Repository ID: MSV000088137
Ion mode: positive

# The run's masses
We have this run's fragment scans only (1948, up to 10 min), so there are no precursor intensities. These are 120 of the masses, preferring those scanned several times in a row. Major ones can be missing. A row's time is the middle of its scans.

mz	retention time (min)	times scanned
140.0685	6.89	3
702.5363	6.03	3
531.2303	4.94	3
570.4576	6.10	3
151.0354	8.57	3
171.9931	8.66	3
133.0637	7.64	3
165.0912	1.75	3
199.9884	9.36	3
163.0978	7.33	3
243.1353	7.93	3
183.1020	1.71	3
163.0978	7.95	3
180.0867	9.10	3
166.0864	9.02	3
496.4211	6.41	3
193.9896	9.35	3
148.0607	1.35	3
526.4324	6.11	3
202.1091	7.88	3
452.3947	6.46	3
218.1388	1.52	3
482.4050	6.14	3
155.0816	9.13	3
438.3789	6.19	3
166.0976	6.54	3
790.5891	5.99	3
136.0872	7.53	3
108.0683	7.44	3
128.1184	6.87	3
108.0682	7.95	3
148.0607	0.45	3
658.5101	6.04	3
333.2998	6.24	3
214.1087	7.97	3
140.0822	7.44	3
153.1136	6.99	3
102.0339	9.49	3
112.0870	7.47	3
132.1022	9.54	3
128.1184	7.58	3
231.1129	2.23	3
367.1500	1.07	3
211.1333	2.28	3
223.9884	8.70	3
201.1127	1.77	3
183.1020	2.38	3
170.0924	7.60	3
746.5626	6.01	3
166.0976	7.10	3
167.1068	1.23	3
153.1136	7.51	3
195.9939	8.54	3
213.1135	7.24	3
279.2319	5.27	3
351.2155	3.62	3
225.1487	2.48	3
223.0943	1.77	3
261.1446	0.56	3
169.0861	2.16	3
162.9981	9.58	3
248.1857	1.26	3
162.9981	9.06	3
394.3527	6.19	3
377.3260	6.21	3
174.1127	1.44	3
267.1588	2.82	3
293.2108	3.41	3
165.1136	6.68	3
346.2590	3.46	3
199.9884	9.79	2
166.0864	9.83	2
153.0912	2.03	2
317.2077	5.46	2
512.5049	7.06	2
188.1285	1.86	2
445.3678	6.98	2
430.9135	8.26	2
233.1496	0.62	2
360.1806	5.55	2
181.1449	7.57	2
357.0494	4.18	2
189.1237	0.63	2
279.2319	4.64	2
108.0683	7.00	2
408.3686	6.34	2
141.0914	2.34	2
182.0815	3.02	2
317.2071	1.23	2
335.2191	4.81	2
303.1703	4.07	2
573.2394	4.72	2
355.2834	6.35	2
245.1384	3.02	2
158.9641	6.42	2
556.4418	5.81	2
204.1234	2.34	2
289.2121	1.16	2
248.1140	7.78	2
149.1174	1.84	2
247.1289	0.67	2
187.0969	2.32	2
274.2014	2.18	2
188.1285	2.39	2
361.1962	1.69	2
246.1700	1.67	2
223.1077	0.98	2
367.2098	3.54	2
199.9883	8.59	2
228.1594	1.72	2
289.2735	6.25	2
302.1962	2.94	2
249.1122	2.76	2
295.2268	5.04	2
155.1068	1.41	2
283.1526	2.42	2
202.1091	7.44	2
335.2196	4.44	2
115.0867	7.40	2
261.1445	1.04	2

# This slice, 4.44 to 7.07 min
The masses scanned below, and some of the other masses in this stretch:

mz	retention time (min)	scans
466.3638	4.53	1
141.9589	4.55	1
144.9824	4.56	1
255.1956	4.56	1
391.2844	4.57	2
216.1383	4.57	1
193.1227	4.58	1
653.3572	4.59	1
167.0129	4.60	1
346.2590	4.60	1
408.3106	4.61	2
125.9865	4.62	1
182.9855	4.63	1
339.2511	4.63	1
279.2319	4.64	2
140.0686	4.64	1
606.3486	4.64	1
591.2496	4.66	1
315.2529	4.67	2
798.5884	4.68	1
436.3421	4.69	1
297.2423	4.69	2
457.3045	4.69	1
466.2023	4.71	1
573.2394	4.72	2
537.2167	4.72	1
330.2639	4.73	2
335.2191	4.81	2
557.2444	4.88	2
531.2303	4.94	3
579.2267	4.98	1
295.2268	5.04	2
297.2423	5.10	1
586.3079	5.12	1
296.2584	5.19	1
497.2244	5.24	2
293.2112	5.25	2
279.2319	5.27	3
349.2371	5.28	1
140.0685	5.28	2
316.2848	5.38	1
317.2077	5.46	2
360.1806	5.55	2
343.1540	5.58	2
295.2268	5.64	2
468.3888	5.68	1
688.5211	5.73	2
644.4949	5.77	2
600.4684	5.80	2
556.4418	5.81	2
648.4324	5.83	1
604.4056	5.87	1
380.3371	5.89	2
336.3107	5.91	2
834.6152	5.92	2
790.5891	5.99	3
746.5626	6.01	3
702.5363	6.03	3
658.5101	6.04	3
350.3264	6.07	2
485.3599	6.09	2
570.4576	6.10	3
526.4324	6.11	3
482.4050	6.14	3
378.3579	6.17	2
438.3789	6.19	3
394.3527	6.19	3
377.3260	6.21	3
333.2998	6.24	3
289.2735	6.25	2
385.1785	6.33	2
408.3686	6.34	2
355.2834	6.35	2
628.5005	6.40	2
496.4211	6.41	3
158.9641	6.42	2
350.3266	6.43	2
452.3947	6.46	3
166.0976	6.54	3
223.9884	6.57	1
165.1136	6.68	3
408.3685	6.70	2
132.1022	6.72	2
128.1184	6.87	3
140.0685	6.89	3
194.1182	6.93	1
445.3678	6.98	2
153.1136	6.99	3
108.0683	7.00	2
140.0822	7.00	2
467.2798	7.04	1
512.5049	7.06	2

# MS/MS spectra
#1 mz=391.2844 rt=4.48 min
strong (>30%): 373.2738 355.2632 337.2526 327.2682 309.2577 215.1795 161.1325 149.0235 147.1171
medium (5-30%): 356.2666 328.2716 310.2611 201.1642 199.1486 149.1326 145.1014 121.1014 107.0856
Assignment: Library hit: 12-Ketolithocholic acid; C24H38O4; [M+H]+; CC(CCC(=O)O)C1CCC2C3CCC4CC(O)CCC4(C)C3CC(=O)C12C. Class: Lipids and lipid-like molecules > Steroids and steroid derivatives.

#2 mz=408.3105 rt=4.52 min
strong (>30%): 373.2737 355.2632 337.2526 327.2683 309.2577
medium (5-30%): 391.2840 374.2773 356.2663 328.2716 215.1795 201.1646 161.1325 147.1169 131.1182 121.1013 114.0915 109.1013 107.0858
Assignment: Composition C24H42NO4+; not identified further. (p = 1.00) Class: Steroids and steroid derivatives.

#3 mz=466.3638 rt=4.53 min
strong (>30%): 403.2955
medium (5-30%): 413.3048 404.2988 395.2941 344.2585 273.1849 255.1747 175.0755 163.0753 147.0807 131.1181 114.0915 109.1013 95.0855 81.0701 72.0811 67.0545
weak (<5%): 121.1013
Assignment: Tentative composition C26H48N3O4+. This ion alone may not settle the call. (p = 0.74)

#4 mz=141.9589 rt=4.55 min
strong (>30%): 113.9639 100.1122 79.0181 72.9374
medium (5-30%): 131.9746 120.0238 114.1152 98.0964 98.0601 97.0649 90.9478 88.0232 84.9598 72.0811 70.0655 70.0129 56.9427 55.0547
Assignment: Probably not a sample metabolite as such: iron adduct ion, FeC3H4NO2+. (p = 0.97)

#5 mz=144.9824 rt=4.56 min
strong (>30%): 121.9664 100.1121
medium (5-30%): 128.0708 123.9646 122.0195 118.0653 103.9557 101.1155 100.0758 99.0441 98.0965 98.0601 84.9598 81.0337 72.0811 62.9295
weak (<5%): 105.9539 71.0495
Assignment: Likely inorganic or metal-containing ion. This scan alone may not settle the call. (p = 0.78)

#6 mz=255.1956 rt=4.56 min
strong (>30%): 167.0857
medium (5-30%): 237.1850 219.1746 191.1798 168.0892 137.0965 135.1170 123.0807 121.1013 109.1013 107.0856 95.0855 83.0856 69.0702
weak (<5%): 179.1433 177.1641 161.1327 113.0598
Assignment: Precursor loses H2O to 237.1850, CH2O2 + H2O to 191.1798. Ion C15H27O3+, likely [M+H]+ of C15H26O3; structure open. Some main peaks are unassigned, so the spectrum may be mixed.

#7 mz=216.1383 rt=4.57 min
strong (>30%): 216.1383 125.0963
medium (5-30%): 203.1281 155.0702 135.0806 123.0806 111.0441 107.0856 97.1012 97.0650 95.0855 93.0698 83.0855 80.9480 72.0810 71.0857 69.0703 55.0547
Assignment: Ion C14H18NO+, likely [M+H]+ of C14H17NO; structure open. (p = 0.75)

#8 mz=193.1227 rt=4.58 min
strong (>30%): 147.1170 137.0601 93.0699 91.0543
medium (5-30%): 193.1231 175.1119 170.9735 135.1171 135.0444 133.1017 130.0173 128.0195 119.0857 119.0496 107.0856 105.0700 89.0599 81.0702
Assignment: Precursor loses H2O to 175.1119, CH2O2 to 147.1170, C4H8 to 137.0601, C2H4O2 to 133.1017. [M+H]+ of C12H16O2; best candidate, uncertain: Senkyunolide A, CCCCC1OC(=O)C2=C1CCC=C2. (p = 0.55).
Possible structures for C12H16O2 [M+H]+ (probability):
  Senkyunolide A, CCCCC1OC(=O)C2=C1CCC=C2, p=55%
  none of these, p=45%

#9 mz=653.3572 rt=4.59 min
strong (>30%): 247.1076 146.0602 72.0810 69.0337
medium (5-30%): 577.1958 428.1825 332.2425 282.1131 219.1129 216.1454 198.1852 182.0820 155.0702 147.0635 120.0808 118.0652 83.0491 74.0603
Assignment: By mass alone: 155.0702 C8H11O3+, 118.0652 C8H8N+, 74.0603 C3H8NO+, 72.0810 C4H10N+, 69.0337 C4H5O+.

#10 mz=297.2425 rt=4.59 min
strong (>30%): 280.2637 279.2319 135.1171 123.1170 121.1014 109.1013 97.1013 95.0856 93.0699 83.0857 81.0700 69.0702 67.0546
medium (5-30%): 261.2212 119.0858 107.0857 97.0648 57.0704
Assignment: Composition C18H33O3+; not identified further. (p = 1.00)

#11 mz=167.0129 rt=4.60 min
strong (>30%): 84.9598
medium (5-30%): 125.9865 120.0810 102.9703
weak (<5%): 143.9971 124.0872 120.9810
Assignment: Probably not a sample metabolite as such: calcium adduct ion, CaC5H7N2O2+. (p = 0.86)

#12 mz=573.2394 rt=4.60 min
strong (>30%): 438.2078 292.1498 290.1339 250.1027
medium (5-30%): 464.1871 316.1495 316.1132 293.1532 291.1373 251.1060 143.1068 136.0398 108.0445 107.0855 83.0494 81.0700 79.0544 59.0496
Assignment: Ion C33H34FN2O6+, likely [M+H]+ of C33H33FN2O6; structure open. (p = 0.94)

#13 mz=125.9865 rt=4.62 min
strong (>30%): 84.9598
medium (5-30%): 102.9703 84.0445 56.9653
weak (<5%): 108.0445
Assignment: Probably not a sample metabolite as such: calcium adduct ion, CaC3H4NO2+. (p = 0.65)

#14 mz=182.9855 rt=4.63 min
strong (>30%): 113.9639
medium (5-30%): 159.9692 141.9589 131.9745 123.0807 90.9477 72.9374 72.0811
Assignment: Likely inorganic or metal-containing ion. (p = 0.80)

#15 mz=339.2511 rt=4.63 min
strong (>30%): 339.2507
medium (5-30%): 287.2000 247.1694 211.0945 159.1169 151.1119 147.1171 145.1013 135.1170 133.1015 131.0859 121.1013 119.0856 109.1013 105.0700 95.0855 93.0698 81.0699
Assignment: Ion C18H36NaO4+, likely [M+Na]+ of C18H36O4; structure open. (p = 0.90) Class: Fatty Acyls. This ion alone may not settle the call.

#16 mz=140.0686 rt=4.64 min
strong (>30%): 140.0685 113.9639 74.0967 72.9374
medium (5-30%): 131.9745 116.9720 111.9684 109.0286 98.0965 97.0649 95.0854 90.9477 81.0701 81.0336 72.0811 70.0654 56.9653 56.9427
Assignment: By mass alone: 72.0811 C4H10N+, 70.0654 C4H8N+.

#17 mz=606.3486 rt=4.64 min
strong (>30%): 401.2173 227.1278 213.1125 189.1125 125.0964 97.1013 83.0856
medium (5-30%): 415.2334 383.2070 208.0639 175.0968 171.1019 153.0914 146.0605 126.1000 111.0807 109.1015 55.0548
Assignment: Tentative composition C29H52NO12+.

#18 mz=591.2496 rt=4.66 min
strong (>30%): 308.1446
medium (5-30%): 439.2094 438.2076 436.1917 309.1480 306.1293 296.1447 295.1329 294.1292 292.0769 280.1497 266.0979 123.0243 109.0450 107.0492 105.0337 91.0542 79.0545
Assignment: Ion C33H36FN2O7+, likely [M+H]+ of C33H35FN2O7; structure open. (p = 0.95)

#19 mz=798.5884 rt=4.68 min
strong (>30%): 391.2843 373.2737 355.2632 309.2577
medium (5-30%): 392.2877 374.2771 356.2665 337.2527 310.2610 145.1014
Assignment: Likely 12-Ketolithocholic acid, CC(CCC(=O)O)C1CCC2C3CCC4CC(O)CCC4(C)C3CC(=O)C12C or a close isomer (C24H38O4, [2M+NH4]+). This ion alone may not settle the call. (p = 0.76)

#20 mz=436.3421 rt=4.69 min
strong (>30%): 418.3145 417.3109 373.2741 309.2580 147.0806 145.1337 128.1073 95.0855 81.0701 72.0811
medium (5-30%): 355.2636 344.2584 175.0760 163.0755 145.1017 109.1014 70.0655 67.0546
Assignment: Tentative composition C26H46NO4+. (p = 0.59)

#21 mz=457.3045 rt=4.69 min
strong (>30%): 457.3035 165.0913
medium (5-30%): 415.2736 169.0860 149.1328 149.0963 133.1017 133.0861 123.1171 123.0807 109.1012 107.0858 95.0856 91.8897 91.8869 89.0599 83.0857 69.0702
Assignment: By mass alone: 165.0913 C10H13O2+, 149.0963 C10H13O+, 123.1171 C9H15+, 95.0856 C7H11+, 69.0702 C5H9+.

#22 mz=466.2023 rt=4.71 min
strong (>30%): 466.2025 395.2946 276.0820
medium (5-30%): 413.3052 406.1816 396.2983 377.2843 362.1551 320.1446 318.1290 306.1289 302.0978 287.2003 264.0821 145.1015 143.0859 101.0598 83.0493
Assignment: Precursor loses C2H4O2 to 406.1816, C6H10O4 to 320.1446. Ion C27H29FNO5+, likely [M+H]+ of C27H28FNO5; structure open. (p = 0.76).
Possible structures (probability):
  CC(C)c1c2c(c(-c3ccc(F)cc3)n1CCC(O)CC(O)CC(=O)O)-c1ccccc1C2=O as [M+H]+ (in silico), p=8%
  CC(C)c1c(C(=O)O)c(-c2ccccc2)c(-c2ccc(F)cc2)n1CCC(O)CC(O)CC(=O)O as [M+H-H2O]+, p=7%
  CC(C)c1c(C(=O)O)c(-c2ccccc2)c(-c2ccc(F)cc2)n1CCC1CC(O)CC(=O)O1 as [M+H]+, p=3%
  none of these, p=82%

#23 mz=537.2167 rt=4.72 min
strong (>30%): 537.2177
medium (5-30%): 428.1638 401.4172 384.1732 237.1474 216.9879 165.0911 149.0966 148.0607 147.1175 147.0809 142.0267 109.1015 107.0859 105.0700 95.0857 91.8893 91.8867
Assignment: Ion C31H31FN2NaO4+, likely [M+Na]+ of C31H31FN2O4; structure open. This ion alone may not settle the call. (p = 0.79)

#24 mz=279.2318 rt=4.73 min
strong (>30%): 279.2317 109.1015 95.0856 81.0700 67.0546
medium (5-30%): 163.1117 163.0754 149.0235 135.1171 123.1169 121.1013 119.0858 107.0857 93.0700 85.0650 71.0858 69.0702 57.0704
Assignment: Composition C18H31O2+; not identified further. (p = 1.00) Class: Fatty Acyls.

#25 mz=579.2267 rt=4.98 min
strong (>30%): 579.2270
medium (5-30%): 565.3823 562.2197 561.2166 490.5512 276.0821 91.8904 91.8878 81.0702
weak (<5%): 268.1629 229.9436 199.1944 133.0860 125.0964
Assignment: Precursor loses H2O to 561.2166. Composition C33H33FN2NaO5+; not identified further. This ion alone may not settle the call.

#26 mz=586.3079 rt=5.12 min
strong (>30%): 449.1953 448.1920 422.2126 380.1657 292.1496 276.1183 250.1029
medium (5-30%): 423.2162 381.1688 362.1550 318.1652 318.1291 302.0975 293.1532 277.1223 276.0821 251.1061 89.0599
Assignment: Ion C35H41FN3O4+, likely [M+H]+ of C35H40FN3O4; structure open. (p = 0.83) Class: Pyrroles.

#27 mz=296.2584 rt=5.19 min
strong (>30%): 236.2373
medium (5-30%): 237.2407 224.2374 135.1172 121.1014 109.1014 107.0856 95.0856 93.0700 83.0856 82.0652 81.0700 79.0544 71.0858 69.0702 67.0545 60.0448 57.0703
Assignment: Precursor loses C2H4O2 to 236.2373. Likely the lipid Cer 18:1;O2 (C18H35NO3, [M+H-H2O]+). (p = 0.84)

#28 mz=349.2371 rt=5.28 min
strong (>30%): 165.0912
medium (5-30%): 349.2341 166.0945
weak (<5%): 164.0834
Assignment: [M+H]+ of C21H32O4; best candidate, uncertain: 7'-Carboxy-alpha-chromanol, Cc1c(C)c2c(c(C)c1O)CCC(C)(CCCC(C)CCC(=O)O)O2. (p = 0.67).
Possible structures for C21H32O4 [M+H]+ (probability):
  7'-Carboxy-alpha-chromanol, Cc1c(C)c2c(c(C)c1O)CCC(C)(CCCC(C)CCC(=O)O)O2, p=67%
  none of these, p=33%

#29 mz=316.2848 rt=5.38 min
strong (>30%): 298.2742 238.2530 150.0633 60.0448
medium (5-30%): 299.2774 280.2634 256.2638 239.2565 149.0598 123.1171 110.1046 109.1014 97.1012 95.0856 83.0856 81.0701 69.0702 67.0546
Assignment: Precursor loses H2O to 298.2742, 2 H2O to 280.2634, C2H4O2 to 256.2638. Likely the lipid Cer 18:0;O2 (C18H37NO3, [M+H]+). (p = 0.74)

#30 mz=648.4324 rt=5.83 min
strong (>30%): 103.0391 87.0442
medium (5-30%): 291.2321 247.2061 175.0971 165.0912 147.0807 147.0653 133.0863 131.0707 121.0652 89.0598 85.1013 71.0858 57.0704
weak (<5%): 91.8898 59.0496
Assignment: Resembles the [M+NH4]+ spectrum of Nonoxynol-9 (CCCCCCCCCc1ccc(OCCOCCOCCOCCOCCOCCOCCOCCOCCO)cc1, m/z 634.4525); the precursor differs by +O -H2. So [M+NH4]+ of C33H58O11. Treat the relationship as a lead only.

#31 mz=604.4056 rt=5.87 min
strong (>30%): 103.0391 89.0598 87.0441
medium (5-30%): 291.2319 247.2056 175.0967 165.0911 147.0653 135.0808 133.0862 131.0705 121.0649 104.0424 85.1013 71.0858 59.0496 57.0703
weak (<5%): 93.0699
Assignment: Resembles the [M+NH4]+ spectrum of Nonoxynol-9 (CCCCCCCCCc1ccc(OCCOCCOCCOCCOCCOCCOCCOCCOCCO)cc1, m/z 634.4525); the precursor differs by -C2H6. Likely C31H54O10, observed as [M+NH4]+. Treat the relationship as a lead only.

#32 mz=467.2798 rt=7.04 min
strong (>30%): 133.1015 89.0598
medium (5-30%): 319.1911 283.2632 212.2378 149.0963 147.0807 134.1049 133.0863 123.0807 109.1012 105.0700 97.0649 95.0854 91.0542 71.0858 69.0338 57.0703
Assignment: Ion C29H39O5+, likely [M+H]+ of C29H38O5; structure open. (p = 0.82).
Possible structures for C29H40O6 [M+H-H2O]+ (probability):
  CCCc1ccc(C2OC(C(O)CO)C3OC(c4ccc(CCC)cc4)OC(CCC)C3O2)cc1, p=11%
  none of these, p=89%

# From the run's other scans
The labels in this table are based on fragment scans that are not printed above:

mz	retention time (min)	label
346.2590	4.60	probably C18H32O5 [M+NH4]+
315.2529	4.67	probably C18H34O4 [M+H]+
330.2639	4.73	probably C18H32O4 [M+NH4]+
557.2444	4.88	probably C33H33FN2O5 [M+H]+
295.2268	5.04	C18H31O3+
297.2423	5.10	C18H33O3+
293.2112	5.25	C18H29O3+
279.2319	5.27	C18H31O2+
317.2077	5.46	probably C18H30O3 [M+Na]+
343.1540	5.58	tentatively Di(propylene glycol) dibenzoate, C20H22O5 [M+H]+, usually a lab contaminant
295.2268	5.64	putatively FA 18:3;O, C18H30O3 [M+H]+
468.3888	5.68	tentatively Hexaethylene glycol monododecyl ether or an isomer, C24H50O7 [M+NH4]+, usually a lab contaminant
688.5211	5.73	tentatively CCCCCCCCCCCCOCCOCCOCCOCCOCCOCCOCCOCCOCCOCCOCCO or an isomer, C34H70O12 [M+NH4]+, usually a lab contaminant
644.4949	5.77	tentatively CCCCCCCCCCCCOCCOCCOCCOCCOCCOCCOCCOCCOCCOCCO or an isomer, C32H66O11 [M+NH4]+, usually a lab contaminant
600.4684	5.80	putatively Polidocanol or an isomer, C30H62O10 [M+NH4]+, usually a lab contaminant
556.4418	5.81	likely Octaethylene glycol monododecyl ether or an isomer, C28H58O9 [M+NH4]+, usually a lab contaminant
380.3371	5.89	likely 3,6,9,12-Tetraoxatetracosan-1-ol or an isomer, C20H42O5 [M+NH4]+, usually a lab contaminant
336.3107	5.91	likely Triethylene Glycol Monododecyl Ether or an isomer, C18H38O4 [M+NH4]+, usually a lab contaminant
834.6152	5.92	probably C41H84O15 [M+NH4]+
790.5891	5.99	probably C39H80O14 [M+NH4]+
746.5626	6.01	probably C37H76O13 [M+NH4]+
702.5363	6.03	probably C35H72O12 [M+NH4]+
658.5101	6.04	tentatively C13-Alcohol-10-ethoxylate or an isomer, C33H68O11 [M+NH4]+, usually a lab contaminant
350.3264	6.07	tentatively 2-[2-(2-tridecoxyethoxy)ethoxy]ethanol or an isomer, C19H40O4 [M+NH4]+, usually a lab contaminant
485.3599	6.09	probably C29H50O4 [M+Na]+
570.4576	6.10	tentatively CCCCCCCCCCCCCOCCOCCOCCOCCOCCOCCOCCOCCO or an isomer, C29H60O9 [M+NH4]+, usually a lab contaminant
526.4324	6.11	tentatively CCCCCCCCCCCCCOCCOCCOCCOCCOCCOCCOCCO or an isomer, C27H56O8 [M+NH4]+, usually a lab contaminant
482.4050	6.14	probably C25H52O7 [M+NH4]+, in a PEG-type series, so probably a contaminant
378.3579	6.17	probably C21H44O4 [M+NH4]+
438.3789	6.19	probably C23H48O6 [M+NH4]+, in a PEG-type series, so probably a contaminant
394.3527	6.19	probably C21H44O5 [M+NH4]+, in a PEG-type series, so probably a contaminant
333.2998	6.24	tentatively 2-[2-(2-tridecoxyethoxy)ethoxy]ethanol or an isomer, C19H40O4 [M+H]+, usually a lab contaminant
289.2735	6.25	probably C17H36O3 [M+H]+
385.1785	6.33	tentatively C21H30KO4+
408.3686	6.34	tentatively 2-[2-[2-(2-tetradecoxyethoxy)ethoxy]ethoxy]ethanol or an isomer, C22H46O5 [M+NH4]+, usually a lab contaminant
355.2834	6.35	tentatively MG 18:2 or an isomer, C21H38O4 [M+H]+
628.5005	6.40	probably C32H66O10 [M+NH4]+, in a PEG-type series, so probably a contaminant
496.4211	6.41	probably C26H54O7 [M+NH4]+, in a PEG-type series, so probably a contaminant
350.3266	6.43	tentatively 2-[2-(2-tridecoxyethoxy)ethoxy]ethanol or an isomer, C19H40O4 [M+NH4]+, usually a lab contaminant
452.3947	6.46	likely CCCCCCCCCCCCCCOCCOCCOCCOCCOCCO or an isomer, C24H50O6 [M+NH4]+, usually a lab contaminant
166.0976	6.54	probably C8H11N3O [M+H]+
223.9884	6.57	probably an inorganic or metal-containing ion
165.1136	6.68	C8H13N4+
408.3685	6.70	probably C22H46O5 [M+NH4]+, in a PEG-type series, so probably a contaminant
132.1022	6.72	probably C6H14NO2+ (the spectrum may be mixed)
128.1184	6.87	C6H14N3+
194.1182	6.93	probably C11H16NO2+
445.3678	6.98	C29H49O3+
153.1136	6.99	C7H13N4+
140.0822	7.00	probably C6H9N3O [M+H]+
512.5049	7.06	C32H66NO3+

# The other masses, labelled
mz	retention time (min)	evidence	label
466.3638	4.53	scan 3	tentatively C26H48N3O4+
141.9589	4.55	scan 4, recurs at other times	probably an iron adduct ion (perhaps background, or a peak's tail)
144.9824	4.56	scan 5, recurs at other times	probably an inorganic or metal-containing ion (perhaps background, or a peak's tail)
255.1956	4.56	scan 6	probably C15H26O3 [M+H]+ (the spectrum may be mixed)
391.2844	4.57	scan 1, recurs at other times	putatively 12-Ketolithocholic acid, C24H38O4 [M+H]+ (perhaps background, or a peak's tail)
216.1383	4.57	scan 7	probably C14H17NO [M+H]+
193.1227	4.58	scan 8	tentatively Senkyunolide A, C12H16O2 [M+H]+
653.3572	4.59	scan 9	not assigned
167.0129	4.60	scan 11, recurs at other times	probably a calcium adduct ion (perhaps background, or a peak's tail)
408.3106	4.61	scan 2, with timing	probably [M+NH4]+ of the molecule that gives 798.5884 (likely 12-Ketolithocholic acid or an isomer)
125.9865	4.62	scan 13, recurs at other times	probably a calcium adduct ion (perhaps background, or a peak's tail)
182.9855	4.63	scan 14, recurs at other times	probably an inorganic or metal-containing ion (perhaps background, or a peak's tail)
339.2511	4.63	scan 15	probably C18H36O4 [M+Na]+
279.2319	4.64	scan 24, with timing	probably [M+H-2H2O]+ of the molecule that gives 315.2529 (C18H34O4)
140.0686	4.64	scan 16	not assigned
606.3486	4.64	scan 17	tentatively C29H52NO12+
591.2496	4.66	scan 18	probably C33H35FN2O7 [M+H]+
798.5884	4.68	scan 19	likely 12-Ketolithocholic acid or an isomer, C24H38O4 [2M+NH4]+
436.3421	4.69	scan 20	tentatively C26H46NO4+
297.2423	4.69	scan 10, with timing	probably [M+H-H2O]+ of the molecule that gives 315.2529 (C18H34O4)
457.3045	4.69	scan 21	not assigned
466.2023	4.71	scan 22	probably C27H28FNO5 [M+H]+
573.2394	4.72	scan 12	probably C33H33FN2O6 [M+H]+
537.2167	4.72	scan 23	probably C31H31FN2O4 [M+Na]+
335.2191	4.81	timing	probably [M+Na]+ of the molecule that gives 330.2639 (C18H32O4)
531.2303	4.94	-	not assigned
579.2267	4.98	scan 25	probably C33H33FN2NaO5+
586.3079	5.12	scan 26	probably C35H40FN3O4 [M+H]+
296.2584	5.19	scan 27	likely Cer 18:1;O2, C18H35NO3 [M+H-H2O]+
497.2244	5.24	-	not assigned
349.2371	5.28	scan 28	tentatively 7'-Carboxy-alpha-chromanol, C21H32O4 [M+H]+
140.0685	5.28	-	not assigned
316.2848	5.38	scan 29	likely Cer 18:0;O2, C18H37NO3 [M+H]+
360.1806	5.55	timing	probably [M+NH4]+ of the molecule that gives 343.1540 (tentatively Di(propylene glycol) dibenzoate), usually a lab contaminant
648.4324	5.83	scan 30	probably C33H58O11 [M+NH4]+
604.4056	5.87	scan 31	probably C31H54O10 [M+NH4]+
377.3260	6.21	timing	probably [M+H]+ of the molecule that gives 394.3527 (C21H44O5), in a PEG-type series, so probably a contaminant
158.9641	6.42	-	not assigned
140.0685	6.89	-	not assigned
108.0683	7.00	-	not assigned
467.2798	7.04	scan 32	probably C29H38O5 [M+H]+

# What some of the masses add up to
- At 4.67 min, 3 masses probably come from one molecule, C18H34O4: 315.2529 [M+H]+, 297.2423 [M+H-H2O]+ and 279.2319 [M+H-2H2O]+.
- At 4.68 min, 2 masses probably come from one molecule, likely 12-Ketolithocholic acid or an isomer (C24H38O4): 798.5884 [2M+NH4]+ and 408.3106 [M+NH4]+.
- At 4.73 min, 2 masses probably come from one molecule, C18H32O4: 330.2639 [M+NH4]+ and 335.2191 [M+Na]+.
- At 5.58 min, 2 masses probably come from one molecule, tentatively Di(propylene glycol) dibenzoate (C20H22O5), usually a lab contaminant: 343.1540 [M+H]+ and 360.1806 [M+NH4]+.
- At 6.19 min, 2 masses probably come from one molecule, C21H44O5, in a PEG-type series, so probably a contaminant: 394.3527 [M+NH4]+ and 377.3260 [M+H]+.